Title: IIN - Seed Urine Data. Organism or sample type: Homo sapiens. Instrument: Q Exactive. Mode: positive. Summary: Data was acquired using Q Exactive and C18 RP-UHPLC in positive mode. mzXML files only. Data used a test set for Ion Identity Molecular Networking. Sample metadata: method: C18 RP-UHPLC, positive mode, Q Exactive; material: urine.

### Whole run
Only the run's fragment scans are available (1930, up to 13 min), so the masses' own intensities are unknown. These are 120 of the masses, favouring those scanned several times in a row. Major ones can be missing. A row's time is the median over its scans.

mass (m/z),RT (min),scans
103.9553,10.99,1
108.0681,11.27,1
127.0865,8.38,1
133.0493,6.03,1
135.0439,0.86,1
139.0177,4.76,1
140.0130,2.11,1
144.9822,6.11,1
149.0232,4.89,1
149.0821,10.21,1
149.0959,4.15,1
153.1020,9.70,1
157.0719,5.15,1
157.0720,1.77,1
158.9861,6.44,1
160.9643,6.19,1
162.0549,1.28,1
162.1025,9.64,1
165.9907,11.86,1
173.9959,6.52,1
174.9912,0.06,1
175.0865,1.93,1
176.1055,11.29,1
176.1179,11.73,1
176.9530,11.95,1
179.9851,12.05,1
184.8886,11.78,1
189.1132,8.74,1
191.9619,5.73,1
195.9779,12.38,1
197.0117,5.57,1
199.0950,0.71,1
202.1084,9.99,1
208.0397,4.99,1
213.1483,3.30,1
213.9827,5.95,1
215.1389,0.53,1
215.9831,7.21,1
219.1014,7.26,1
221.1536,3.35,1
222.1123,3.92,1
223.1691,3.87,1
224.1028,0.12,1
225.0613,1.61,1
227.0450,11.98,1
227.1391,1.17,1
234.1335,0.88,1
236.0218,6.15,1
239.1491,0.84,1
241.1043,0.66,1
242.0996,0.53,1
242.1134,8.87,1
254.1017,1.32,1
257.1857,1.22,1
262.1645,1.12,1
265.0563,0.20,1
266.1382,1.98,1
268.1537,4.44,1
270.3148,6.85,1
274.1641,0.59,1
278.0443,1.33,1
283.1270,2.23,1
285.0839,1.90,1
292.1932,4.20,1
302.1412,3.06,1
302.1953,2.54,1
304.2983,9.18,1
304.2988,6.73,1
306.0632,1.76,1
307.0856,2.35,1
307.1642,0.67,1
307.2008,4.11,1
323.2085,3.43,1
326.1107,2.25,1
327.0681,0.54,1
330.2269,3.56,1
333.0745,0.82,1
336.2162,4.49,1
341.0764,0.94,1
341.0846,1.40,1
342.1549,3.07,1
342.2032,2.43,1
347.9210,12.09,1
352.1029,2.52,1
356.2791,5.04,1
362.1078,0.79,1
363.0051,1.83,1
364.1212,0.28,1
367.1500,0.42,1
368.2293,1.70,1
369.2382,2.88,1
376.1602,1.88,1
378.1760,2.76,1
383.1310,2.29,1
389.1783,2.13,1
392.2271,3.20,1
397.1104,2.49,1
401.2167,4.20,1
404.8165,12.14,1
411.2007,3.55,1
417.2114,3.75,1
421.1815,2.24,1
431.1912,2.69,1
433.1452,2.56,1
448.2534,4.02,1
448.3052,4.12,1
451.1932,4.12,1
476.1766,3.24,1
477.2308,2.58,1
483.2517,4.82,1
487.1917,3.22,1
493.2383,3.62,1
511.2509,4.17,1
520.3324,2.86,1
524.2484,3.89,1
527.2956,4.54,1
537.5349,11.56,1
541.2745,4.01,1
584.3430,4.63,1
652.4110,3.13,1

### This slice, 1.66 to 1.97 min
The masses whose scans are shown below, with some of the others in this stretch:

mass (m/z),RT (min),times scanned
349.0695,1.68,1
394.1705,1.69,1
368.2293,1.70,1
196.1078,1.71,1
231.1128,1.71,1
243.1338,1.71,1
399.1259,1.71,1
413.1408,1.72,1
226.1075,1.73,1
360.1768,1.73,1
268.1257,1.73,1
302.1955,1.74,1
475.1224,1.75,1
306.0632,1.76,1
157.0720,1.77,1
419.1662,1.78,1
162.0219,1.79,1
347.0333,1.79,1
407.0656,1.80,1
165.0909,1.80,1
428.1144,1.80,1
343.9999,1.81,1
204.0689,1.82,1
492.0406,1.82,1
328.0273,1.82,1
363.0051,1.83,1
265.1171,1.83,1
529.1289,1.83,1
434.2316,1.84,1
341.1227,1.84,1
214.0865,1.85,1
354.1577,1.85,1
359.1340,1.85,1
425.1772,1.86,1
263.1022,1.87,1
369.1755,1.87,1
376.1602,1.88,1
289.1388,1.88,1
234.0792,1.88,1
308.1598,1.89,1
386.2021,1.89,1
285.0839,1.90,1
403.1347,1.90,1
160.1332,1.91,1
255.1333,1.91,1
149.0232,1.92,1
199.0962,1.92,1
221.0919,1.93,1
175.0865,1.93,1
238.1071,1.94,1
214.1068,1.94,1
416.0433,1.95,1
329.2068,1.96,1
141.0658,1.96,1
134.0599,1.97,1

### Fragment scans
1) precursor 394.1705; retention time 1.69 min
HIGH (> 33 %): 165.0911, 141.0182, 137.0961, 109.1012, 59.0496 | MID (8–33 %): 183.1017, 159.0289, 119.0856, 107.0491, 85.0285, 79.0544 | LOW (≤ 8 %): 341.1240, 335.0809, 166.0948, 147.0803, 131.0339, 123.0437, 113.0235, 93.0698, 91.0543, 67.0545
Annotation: Likely formula C16H24O10 ([M+NH4]+, ion C16H28NO10+).
Peak formulas, by exact mass: 59.0496 C3H7O+ | 79.0544 C6H7+ | 85.0285 C4H5O2+ | 93.0698 C7H9+ | 107.0491 C7H7O+ | 109.1012 C8H13+ | 113.0235 C5H5O3+ | 119.0856 C9H11+ | 131.0339 C5H7O4+ | 137.0961 C9H13O+ | 141.0182 C6H5O4+ | 147.0803 C10H11O+ | 159.0289 C6H7O5+ | 165.0911 C10H13O2+ | 183.1017 C10H15O3+ | 341.1240 C16H21O8+ (2 H2O + NH3 lost)

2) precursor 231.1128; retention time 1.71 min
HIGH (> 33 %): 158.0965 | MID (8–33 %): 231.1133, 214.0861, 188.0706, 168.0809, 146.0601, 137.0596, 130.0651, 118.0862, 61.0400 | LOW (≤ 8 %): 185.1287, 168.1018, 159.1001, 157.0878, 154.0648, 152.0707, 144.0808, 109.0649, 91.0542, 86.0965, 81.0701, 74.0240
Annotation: Tentative: Tetrahydroharman-3-carboxylic acid (C13H14N2O2, [M+H]+), c1ccc2[nH]c3c(c2c1)CC(C(=O)O)NC3C, or a close isomer. Class: Harmala alkaloids.
Peak formulas, by exact mass: 74.0240 C2H4NO2+ | 130.0651 C9H8N+ | 144.0808 C10H10N+ (C3H5NO2 lost) | 146.0601 C9H8NO+ (C4H7NO lost) | 154.0648 C11H8N+ (C2H7NO2 lost) | 158.0965 C11H12N+ (C2H3NO2 lost) | 168.0809 C12H10N+ (CH5NO2 lost) | 188.0706 C11H10NO2+ (C2H5N lost) | 214.0861 C13H12NO2+ (NH3 lost) | 231.1133 C13H15N2O2+ precursor

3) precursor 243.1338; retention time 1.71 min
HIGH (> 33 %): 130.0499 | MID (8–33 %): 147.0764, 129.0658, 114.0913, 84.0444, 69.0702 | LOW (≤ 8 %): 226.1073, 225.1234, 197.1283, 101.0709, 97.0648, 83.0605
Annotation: The ion is C11H19N2O4+. Likely class: Carboxylic acids and derivatives.
Peak formulas, by exact mass: 69.0702 C5H9+ | 83.0605 C4H7N2+ | 84.0444 C4H6NO+ | 97.0648 C6H9O+ | 101.0709 C4H9N2O+ | 114.0913 C6H12NO+ | 129.0658 C5H9N2O2+ | 130.0499 C5H8NO3+ | 147.0764 C5H11N2O3+ (C6H8O lost)

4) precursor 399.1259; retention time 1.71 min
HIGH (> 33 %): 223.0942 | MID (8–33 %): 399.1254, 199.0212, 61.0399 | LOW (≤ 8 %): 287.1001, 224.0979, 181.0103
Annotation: Appears at about the same time as scan 1, and together they fit one molecule, C16H24O10, as [M+NH4]+ there and [M+Na]+ here. So this ion is probably C16H24NaO10+.
Peak formulas, by exact mass: 199.0212 C6H8NaO6+ | 223.0942 C10H16NaO4+ | 399.1254 C16H24NaO10+ precursor

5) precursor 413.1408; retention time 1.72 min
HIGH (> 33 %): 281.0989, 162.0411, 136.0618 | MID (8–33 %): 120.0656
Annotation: Neutral formula C15H20N6O8 ([M+H]+); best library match N6-Threonylcarbamoyladenosine, SMILES CC(O)C(NC(=O)Nc1ncnc2c1ncn2C1OC(CO)C(O)C1O)C(=O)O. (Nucleosides, nucleotides, and analogues / Purine nucleosides).
Peak formulas, by exact mass: 120.0656 C4H10NO3+ (*NC(C(=O)O)C(C)O) | 136.0618 C5H6N5+ protonated adenine | 162.0411 C6H4N5O+ | 281.0989 C10H13N6O4+ (*n1cnc2c(NC(=O)NC(C(=O)O)C(C)O)ncnc21)

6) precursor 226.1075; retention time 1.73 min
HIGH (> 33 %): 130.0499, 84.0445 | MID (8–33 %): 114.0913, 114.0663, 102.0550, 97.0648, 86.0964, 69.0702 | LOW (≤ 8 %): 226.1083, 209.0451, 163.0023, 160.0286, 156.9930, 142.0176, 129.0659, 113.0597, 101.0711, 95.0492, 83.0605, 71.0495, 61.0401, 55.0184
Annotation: The ion is C11H16NO4+. Likely class: Carboxylic acids and derivatives.
Peak formulas, by exact mass: 55.0184 C3H3O+ | 69.0702 C5H9+ | 84.0445 C4H6NO+ | 86.0964 C5H12N+ | 97.0648 C6H9O+ | 102.0550 C4H8NO2+ | 113.0597 C6H9O2+ | 114.0913 C6H12NO+ | 130.0499 C5H8NO3+ (C6H8O lost) | 226.1083 C11H16NO4+ precursor

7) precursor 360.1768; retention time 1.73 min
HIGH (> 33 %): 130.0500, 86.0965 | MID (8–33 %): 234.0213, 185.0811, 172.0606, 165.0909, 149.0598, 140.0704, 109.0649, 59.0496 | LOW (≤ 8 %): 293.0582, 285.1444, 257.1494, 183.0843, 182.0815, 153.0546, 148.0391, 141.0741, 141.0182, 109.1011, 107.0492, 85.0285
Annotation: Likely formula C15H25N3O7 ([M+H]+, ion C15H26N3O7+).
Peak formulas, by exact mass: 59.0496 C3H7O+ | 85.0285 C4H5O2+ | 86.0965 C5H12N+ | 107.0492 C7H7O+ | 109.0649 C7H9O+ | 109.1011 C8H13+ | 130.0500 C5H8NO3+ | 140.0704 C7H10NO2+ | 141.0182 C6H5O4+ | 148.0391 C8H6NO2+ | 149.0598 C9H9O2+ | 153.0546 C8H9O3+ | 165.0909 C10H13O2+ | 172.0606 C7H10NO4+ | 182.0815 C9H12NO3+ | 185.0811 C9H13O4+ | 257.1494 C12H21N2O4+ | 285.1444 C13H21N2O5+ (C2H5NO2 lost)
Ranked candidates for C15H25N3O7 [M+H]+: CC(=O)NC(CCC(=O)NC(CC(C)C)C(=O)NCC(=O)O)C(=O)O (in silico) (12%) | not listed (88%)

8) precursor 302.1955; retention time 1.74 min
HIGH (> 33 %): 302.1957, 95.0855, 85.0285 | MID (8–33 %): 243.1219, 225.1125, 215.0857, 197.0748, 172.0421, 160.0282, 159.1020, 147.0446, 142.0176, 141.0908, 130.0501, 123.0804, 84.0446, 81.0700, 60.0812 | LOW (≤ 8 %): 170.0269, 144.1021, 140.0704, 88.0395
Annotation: acylcarnitine; CAR 8:1;O; C15H27NO5; [M+H]+.
Peak formulas, by exact mass: 60.0812 C3H10N+ | 81.0700 C6H9+ | 84.0446 C4H6NO+ | 85.0285 C4H5O2+ | 88.0395 C3H6NO2+ | 95.0855 C7H11+ | 123.0804 C8H11O+ | 130.0501 C5H8NO3+ | 140.0704 C7H10NO2+ | 141.0908 C8H13O2+ | 144.1021 C7H14NO2+ | 147.0446 C9H7O2+ | 159.1020 C8H15O3+ | 225.1125 C12H17O4+ | 243.1219 C12H19O5+ (C3H9N lost) | 302.1957 C15H28NO5+ precursor

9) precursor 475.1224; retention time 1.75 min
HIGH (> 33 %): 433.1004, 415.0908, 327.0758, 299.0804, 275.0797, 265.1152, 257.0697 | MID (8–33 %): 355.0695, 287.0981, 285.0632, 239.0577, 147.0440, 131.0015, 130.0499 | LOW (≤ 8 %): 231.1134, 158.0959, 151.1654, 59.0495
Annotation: Fragments with one fitting formula: 158.0959 C11H12N+, 130.0499 C5H8NO3+, 59.0495 C3H7O+.

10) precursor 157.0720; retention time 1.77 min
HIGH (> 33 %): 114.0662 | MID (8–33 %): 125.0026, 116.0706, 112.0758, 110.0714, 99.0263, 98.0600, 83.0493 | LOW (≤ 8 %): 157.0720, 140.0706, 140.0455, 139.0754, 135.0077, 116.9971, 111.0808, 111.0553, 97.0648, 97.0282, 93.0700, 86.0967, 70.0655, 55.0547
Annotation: Likely formula C5H8N4O2 ([M+H]+, ion C5H9N4O2+).
Peak formulas, by exact mass: 70.0655 C4H8N+ (CHN3O2 lost) | 114.0662 C4H8N3O+ (HNCO lost) | 140.0455 C5H6N3O2+ (NH3 lost) | 157.0720 C5H9N4O2+ precursor

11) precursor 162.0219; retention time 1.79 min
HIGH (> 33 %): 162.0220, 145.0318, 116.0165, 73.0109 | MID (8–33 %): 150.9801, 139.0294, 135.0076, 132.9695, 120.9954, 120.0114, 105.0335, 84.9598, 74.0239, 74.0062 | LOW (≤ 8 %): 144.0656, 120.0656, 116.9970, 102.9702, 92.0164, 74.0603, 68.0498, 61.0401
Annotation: Tentative composition C5H8NO3S+. May be an in-source fragment.
Peak formulas, by exact mass: 68.0498 C4H6N+ (CH2O3S lost) | 73.0109 C3H5S+ (C2H3NO3 lost) | 74.0062 C2H4NS+ (C3H4O3 lost) | 74.0239 C2H4NO2+ (C3H4OS lost) | 74.0603 C3H8NO+ (C2O2S lost) | 92.0164 C2H6NOS+ (C3H2O2 lost) | 116.0165 C4H6NOS+ (CH2O2 lost) | 120.0114 C3H6NO2S+ (C2H2O lost) | 120.9954 C3H5O3S+ (C2H3N lost) | 162.0220 C5H8NO3S+ precursor

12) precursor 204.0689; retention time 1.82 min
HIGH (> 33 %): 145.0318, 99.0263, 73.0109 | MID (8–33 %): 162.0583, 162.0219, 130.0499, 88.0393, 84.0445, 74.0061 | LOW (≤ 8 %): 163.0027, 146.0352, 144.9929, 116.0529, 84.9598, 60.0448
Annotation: The ion is C8H14NO3S+. Likely class: Carboxylic acids and derivatives.
Peak formulas, by exact mass: 73.0109 C3H5S+ | 74.0061 C2H4NS+ | 84.0445 C4H6NO+ | 88.0393 C3H6NO2+ | 99.0263 C5H7S+ | 130.0499 C5H8NO3+ (C3H6S lost) | 145.0318 C6H9O2S+ (C2H5NO lost) | 162.0219 C5H8NO3S+ (C3H6 lost) | 162.0583 C6H12NO2S+ (C2H2O lost)

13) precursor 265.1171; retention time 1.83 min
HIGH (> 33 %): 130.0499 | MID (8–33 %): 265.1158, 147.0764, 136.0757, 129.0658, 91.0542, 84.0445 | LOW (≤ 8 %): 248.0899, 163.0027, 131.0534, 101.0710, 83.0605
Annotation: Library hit: Phenylacetylglutamine; C13H16N2O4; [M+H]+; NC(=O)CCC(NC(=O)Cc1ccccc1)C(=O)O. Compound class: Carboxylic acids and derivatives.
Peak formulas, by exact mass: 83.0605 C4H7N2+ | 84.0445 C4H6NO+ | 91.0542 C7H7+ benzyl/tropylium | 101.0710 C4H9N2O+ | 129.0658 C5H9N2O2+ | 130.0499 C5H8NO3+ (*C(CCC(N)=O)C(=O)O) | 136.0757 C8H10NO+ (*NC(=O)Cc1ccccc1) | 147.0764 C5H11N2O3+ (*NC(CCC(N)=O)C(=O)O) | 265.1158 C13H17N2O4+ precursor

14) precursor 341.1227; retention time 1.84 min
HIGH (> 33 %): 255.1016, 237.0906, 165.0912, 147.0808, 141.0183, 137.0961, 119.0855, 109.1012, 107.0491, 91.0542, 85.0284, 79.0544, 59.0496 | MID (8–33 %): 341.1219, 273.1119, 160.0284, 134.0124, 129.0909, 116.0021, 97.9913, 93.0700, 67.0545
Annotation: The ion is C16H21O8+. Another ion of the same compound would help confirm this.
Peak formulas, by exact mass: 59.0496 C3H7O+ | 67.0545 C5H7+ | 79.0544 C6H7+ | 85.0284 C4H5O2+ | 91.0542 C7H7+ | 93.0700 C7H9+ | 107.0491 C7H7O+ | 109.1012 C8H13+ | 119.0855 C9H11+ | 129.0909 C7H13O2+ | 137.0961 C9H13O+ | 141.0183 C6H5O4+ | 147.0808 C10H11O+ | 165.0912 C10H13O2+ | 341.1219 C16H21O8+ precursor

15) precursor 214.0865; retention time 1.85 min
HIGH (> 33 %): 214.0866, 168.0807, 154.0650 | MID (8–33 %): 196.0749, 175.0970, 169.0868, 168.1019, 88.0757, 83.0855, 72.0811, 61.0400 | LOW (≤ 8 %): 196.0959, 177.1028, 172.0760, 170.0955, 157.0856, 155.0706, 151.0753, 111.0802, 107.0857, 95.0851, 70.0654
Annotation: The ion is C13H12NO2+.
Peak formulas, by exact mass: 154.0650 C11H8N+ (C2H4O2 lost) | 168.0807 C12H10N+ (CH2O2 lost) | 170.0955 C12H12N+ (CO2 lost) | 172.0760 C11H10NO+ (C2H2O lost) | 196.0749 C13H10NO+ (H2O lost) | 214.0866 C13H12NO2+ precursor

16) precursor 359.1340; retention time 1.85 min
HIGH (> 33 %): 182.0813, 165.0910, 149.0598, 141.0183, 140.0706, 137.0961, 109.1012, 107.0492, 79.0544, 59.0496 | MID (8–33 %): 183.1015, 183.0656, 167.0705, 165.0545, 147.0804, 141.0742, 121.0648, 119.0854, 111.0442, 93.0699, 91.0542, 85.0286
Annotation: The ion is C16H23O9+.
Peak formulas, by exact mass: 59.0496 C3H7O+ | 79.0544 C6H7+ | 85.0286 C4H5O2+ | 91.0542 C7H7+ | 93.0699 C7H9+ | 107.0492 C7H7O+ | 109.1012 C8H13+ | 111.0442 C6H7O2+ | 119.0854 C9H11+ | 121.0648 C8H9O+ | 137.0961 C9H13O+ | 141.0183 C6H5O4+ | 147.0804 C10H11O+ | 149.0598 C9H9O2+ | 165.0545 C9H9O3+ | 165.0910 C10H13O2+ | 167.0705 C9H11O3+ | 183.0656 C9H11O4+ | 183.1015 C10H15O3+

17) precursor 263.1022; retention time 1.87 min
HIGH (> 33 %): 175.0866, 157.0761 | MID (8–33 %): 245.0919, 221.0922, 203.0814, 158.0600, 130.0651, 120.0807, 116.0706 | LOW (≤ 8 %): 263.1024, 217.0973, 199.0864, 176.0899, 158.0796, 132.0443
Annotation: The ion is C13H15N2O4+. Likely class: Indoles and derivatives.
Peak formulas, by exact mass: 116.0706 C5H10NO2+ | 120.0807 C8H10N+ | 130.0651 C9H8N+ | 157.0761 C10H9N2+ | 158.0600 C10H8NO+ | 175.0866 C10H11N2O+ (C3H4O3 lost) | 203.0814 C11H11N2O2+ (C2H4O2 lost) | 217.0973 C12H13N2O2+ (CH2O2 lost) | 221.0922 C11H13N2O3+ (C2H2O lost) | 245.0919 C13H13N2O3+ (H2O lost) | 263.1024 C13H15N2O4+ precursor

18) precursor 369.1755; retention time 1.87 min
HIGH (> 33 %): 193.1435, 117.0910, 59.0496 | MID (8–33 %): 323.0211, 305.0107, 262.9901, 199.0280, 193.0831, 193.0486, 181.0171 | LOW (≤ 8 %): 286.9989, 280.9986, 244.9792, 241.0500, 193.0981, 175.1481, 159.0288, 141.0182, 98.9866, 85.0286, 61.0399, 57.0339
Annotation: The ion is C15H29O10+. Another ion of the same compound would help confirm this.
Peak formulas, by exact mass: 57.0339 C3H5O+ | 59.0496 C3H7O+ | 117.0910 C6H13O2+ | 141.0182 C6H5O4+ | 159.0288 C6H7O5+ | 175.1481 C13H19+ | 193.0486 C10H9O4+ | 193.1435 C9H21O4+

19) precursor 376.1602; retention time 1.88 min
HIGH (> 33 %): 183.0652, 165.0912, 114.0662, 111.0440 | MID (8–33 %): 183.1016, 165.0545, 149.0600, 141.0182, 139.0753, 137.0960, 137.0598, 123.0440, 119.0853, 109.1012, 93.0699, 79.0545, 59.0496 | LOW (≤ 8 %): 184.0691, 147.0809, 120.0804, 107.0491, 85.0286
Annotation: Likely formula C16H22O9 ([M+NH4]+, ion C16H26NO9+).
Peak formulas, by exact mass: 59.0496 C3H7O+ | 79.0545 C6H7+ | 85.0286 C4H5O2+ | 93.0699 C7H9+ | 107.0491 C7H7O+ | 109.1012 C8H13+ | 111.0440 C6H7O2+ | 119.0853 C9H11+ | 123.0440 C7H7O2+ | 137.0598 C8H9O2+ | 137.0960 C9H13O+ | 139.0753 C8H11O2+ | 141.0182 C6H5O4+ | 147.0809 C10H11O+ | 149.0600 C9H9O2+ | 165.0545 C9H9O3+ | 165.0912 C10H13O2+ | 183.0652 C9H11O4+ | 183.1016 C10H15O3+

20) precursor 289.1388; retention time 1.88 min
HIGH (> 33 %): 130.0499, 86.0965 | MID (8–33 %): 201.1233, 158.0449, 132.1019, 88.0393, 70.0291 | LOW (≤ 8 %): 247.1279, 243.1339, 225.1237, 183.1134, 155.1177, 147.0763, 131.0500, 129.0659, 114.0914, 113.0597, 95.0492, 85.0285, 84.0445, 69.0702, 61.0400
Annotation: Likely formula C12H20N2O6 ([M+H]+, ion C12H21N2O6+). Likely class: Carboxylic acids and derivatives.
Peak formulas, by exact mass: 70.0291 C3H4NO+ | 84.0445 C4H6NO+ | 86.0965 C5H12N+ | 88.0393 C3H6NO2+ | 95.0492 C6H7O+ | 113.0597 C6H9O2+ | 129.0659 C5H9N2O2+ | 130.0499 C5H8NO3+ | 132.1019 C6H14NO2+ | 147.0763 C5H11N2O3+ | 155.1177 C8H15N2O+ | 158.0449 C6H8NO4+ | 201.1233 C9H17N2O3+ (C3H4O3 lost) | 225.1237 C11H17N2O3+ (CH2O2 + H2O lost) | 243.1339 C11H19N2O4+ (CH2O2 lost) | 247.1279 C10H19N2O5+ (C2H2O lost)

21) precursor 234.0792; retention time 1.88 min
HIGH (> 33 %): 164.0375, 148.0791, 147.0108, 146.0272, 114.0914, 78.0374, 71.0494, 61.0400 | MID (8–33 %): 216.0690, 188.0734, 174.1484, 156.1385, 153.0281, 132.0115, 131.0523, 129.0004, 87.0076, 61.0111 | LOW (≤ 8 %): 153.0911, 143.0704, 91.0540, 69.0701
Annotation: Likely formula C9H15NO4S ([M+H]+, ion C9H16NO4S+). Likely class: Fatty Acyls.
Peak formulas, by exact mass: 61.0111 C2H5S+ | 69.0701 C5H9+ | 71.0494 C4H7O+ | 78.0374 C2H8NS+ | 87.0076 C3H3O3+ | 91.0540 C7H7+ | 114.0914 C6H12NO+ | 129.0004 C5H5O2S+ | 131.0523 C6H11OS+ | 132.0115 C4H6NO2S+ | 143.0704 C7H11O3+ (C2H5NOS lost) | 146.0272 C5H8NO2S+ (C4H8O2 lost) | 147.0108 C5H7O3S+ (C4H9NO lost) | 148.0791 C6H14NOS+ (C3H2O3 lost) | 153.0911 C9H13O2+ (H3NO2S lost) | 164.0375 C5H10NO3S+ (C4H6O lost) | 188.0734 C8H14NO2S+ (CH2O2 lost) | 216.0690 C9H14NO3S+ (H2O lost)
Ranked candidates for C9H15NO4S [M+H]+: CC(C)C(=O)NCCSC(=O)CC(=O)O (26%) | CCCC(=O)NCCSC(=O)CC(=O)O (in silico) (3%) | not listed (71%)

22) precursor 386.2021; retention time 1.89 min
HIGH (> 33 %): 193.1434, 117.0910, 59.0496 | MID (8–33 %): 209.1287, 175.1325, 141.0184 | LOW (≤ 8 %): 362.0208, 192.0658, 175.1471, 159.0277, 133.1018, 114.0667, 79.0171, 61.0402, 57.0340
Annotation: Likely formula C15H28O10 ([M+NH4]+, ion C15H32NO10+). Likely class: Organooxygen compounds.
Peak formulas, by exact mass: 59.0496 C3H7O+ | 117.0910 C6H13O2+ | 141.0184 C6H5O4+ | 175.1325 C9H19O3+ | 175.1471 C13H19+ | 193.1434 C9H21O4+

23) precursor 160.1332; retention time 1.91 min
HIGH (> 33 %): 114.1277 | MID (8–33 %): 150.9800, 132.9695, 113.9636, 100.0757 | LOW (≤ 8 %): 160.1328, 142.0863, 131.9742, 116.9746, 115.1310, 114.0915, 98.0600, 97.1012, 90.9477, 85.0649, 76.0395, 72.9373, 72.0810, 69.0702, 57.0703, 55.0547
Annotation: The ion is C8H18NO2+. Likely class: Carboxylic acids and derivatives.
Peak formulas, by exact mass: 55.0547 C4H7+ | 57.0703 C4H9+ | 72.0810 C4H10N+ (C4H8O2 lost) | 76.0395 C2H6NO2+ (C6H12 lost) | 97.1012 C7H13+ (CH5NO2 lost) | 100.0757 C5H10NO+ (C3H8O lost) | 114.1277 C7H16N+ (CH2O2 lost) | 160.1328 C8H18NO2+ precursor

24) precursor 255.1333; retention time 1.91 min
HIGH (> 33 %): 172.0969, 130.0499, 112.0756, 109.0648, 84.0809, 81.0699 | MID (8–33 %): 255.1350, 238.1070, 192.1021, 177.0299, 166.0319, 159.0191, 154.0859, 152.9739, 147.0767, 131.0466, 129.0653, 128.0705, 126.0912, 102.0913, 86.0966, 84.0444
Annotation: Likely formula C12H18N2O4 ([M+H]+, ion C12H19N2O4+). Likely class: Carboxylic acids and derivatives.
Peak formulas, by exact mass: 81.0699 C6H9+ | 84.0444 C4H6NO+ | 84.0809 C5H10N+ | 86.0966 C5H12N+ | 102.0913 C5H12NO+ | 109.0648 C7H9O+ | 112.0756 C6H10NO+ | 126.0912 C7H12NO+ | 128.0705 C6H10NO2+ | 129.0653 C5H9N2O2+ | 130.0499 C5H8NO3+ | 147.0767 C5H11N2O3+ | 154.0859 C8H12NO2+ | 172.0969 C8H14NO3+ (C4H5NO lost) | 192.1021 C11H14NO2+ (CH5NO2 lost) | 238.1070 C12H16NO4+ (NH3 lost) | 255.1350 C12H19N2O4+ precursor

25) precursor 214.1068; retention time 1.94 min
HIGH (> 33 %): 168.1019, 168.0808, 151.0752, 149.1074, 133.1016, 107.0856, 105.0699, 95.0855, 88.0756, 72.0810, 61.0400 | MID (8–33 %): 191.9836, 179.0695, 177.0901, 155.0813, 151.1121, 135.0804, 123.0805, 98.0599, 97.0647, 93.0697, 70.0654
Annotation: The ion is C10H16NO4+.
Peak formulas, by exact mass: 70.0654 C4H8N+ | 72.0810 C4H10N+ | 88.0756 C4H10NO+ | 93.0697 C7H9+ | 95.0855 C7H11+ | 97.0647 C6H9O+ | 98.0599 C5H8NO+ | 105.0699 C8H9+ | 107.0856 C8H11+ | 123.0805 C8H11O+ (C2H5NO3 lost) | 135.0804 C9H11O+ (CH5NO3 lost) | 151.0752 C9H11O2+ (CH5NO2 lost) | 168.1019 C9H14NO2+ (CH2O2 lost) | 179.0695 C10H11O3+ (H2O + NH3 lost)

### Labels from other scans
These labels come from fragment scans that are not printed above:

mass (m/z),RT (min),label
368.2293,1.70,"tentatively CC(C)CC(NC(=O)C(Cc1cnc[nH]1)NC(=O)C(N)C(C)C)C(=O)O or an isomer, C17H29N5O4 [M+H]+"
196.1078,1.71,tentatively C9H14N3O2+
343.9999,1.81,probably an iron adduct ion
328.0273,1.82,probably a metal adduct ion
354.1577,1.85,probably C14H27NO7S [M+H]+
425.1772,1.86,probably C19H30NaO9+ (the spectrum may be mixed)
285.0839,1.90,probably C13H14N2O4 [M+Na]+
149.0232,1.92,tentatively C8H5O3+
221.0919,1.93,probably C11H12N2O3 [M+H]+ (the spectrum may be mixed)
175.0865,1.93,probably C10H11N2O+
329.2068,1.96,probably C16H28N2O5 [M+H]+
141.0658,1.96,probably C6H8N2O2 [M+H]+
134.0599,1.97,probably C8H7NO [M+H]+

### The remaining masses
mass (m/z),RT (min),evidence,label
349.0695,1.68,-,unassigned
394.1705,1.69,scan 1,probably C16H24O10 [M+NH4]+
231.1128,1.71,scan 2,"tentatively Tetrahydroharman-3-carboxylic acid or an isomer, C13H14N2O2 [M+H]+"
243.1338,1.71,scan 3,C11H19N2O4+
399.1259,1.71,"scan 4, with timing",probably [M+Na]+ of the molecule that gives 394.1705 (C16H24O10)
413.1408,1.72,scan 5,"putatively N6-Threonylcarbamoyladenosine, C15H20N6O8 [M+H]+"
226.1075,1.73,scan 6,C11H16NO4+
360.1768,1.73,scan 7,probably C15H25N3O7 [M+H]+
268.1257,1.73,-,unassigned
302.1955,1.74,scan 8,"CAR 8:1;O, C15H27NO5 [M+H]+"
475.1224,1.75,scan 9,unassigned
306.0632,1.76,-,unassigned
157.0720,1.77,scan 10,probably C5H8N4O2 [M+H]+
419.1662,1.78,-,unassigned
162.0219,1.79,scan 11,tentatively C5H8NO3S+
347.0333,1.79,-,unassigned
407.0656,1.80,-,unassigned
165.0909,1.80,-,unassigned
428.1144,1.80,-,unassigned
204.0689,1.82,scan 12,C8H14NO3S+
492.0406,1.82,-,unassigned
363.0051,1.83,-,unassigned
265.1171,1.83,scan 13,"putatively Phenylacetylglutamine, C13H16N2O4 [M+H]+"
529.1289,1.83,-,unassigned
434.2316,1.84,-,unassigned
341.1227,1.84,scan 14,probably C16H21O8+
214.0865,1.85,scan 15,C13H12NO2+
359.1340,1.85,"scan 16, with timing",probably [M+H]+ of the molecule that gives 376.1602 (C16H22O9)
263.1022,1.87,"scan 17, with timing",probably [M+H]+ of the molecule that gives 285.0839 (C13H14N2O4)
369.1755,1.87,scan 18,probably C15H29O10+
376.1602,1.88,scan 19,probably C16H22O9 [M+NH4]+
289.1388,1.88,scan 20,probably C12H20N2O6 [M+H]+
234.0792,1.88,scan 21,probably C9H15NO4S [M+H]+
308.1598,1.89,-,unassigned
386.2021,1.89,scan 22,probably C15H28O10 [M+NH4]+
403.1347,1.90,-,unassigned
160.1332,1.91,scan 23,C8H18NO2+
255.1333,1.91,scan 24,probably C12H18N2O4 [M+H]+
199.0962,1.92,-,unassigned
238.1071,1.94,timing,probably [M+H-NH3]+ of the molecule that gives 255.1333 (C12H18N2O4)
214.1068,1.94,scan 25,C10H16NO4+
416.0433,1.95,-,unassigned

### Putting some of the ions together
- At 1.69 min, 2 masses probably come from one molecule, C16H24O10: 394.1705 [M+NH4]+ and 399.1259 [M+Na]+.
- At 1.88 min, 2 masses probably come from one molecule, C16H22O9: 376.1602 [M+NH4]+ and 359.1340 [M+H]+.
- At 1.90 min, 2 masses probably come from one molecule, C13H14N2O4: 285.0839 [M+Na]+ and 263.1022 [M+H]+.
- At 1.91 min, 2 masses probably come from one molecule, C12H18N2O4: 255.1333 [M+H]+ and 238.1071 [M+H-NH3]+.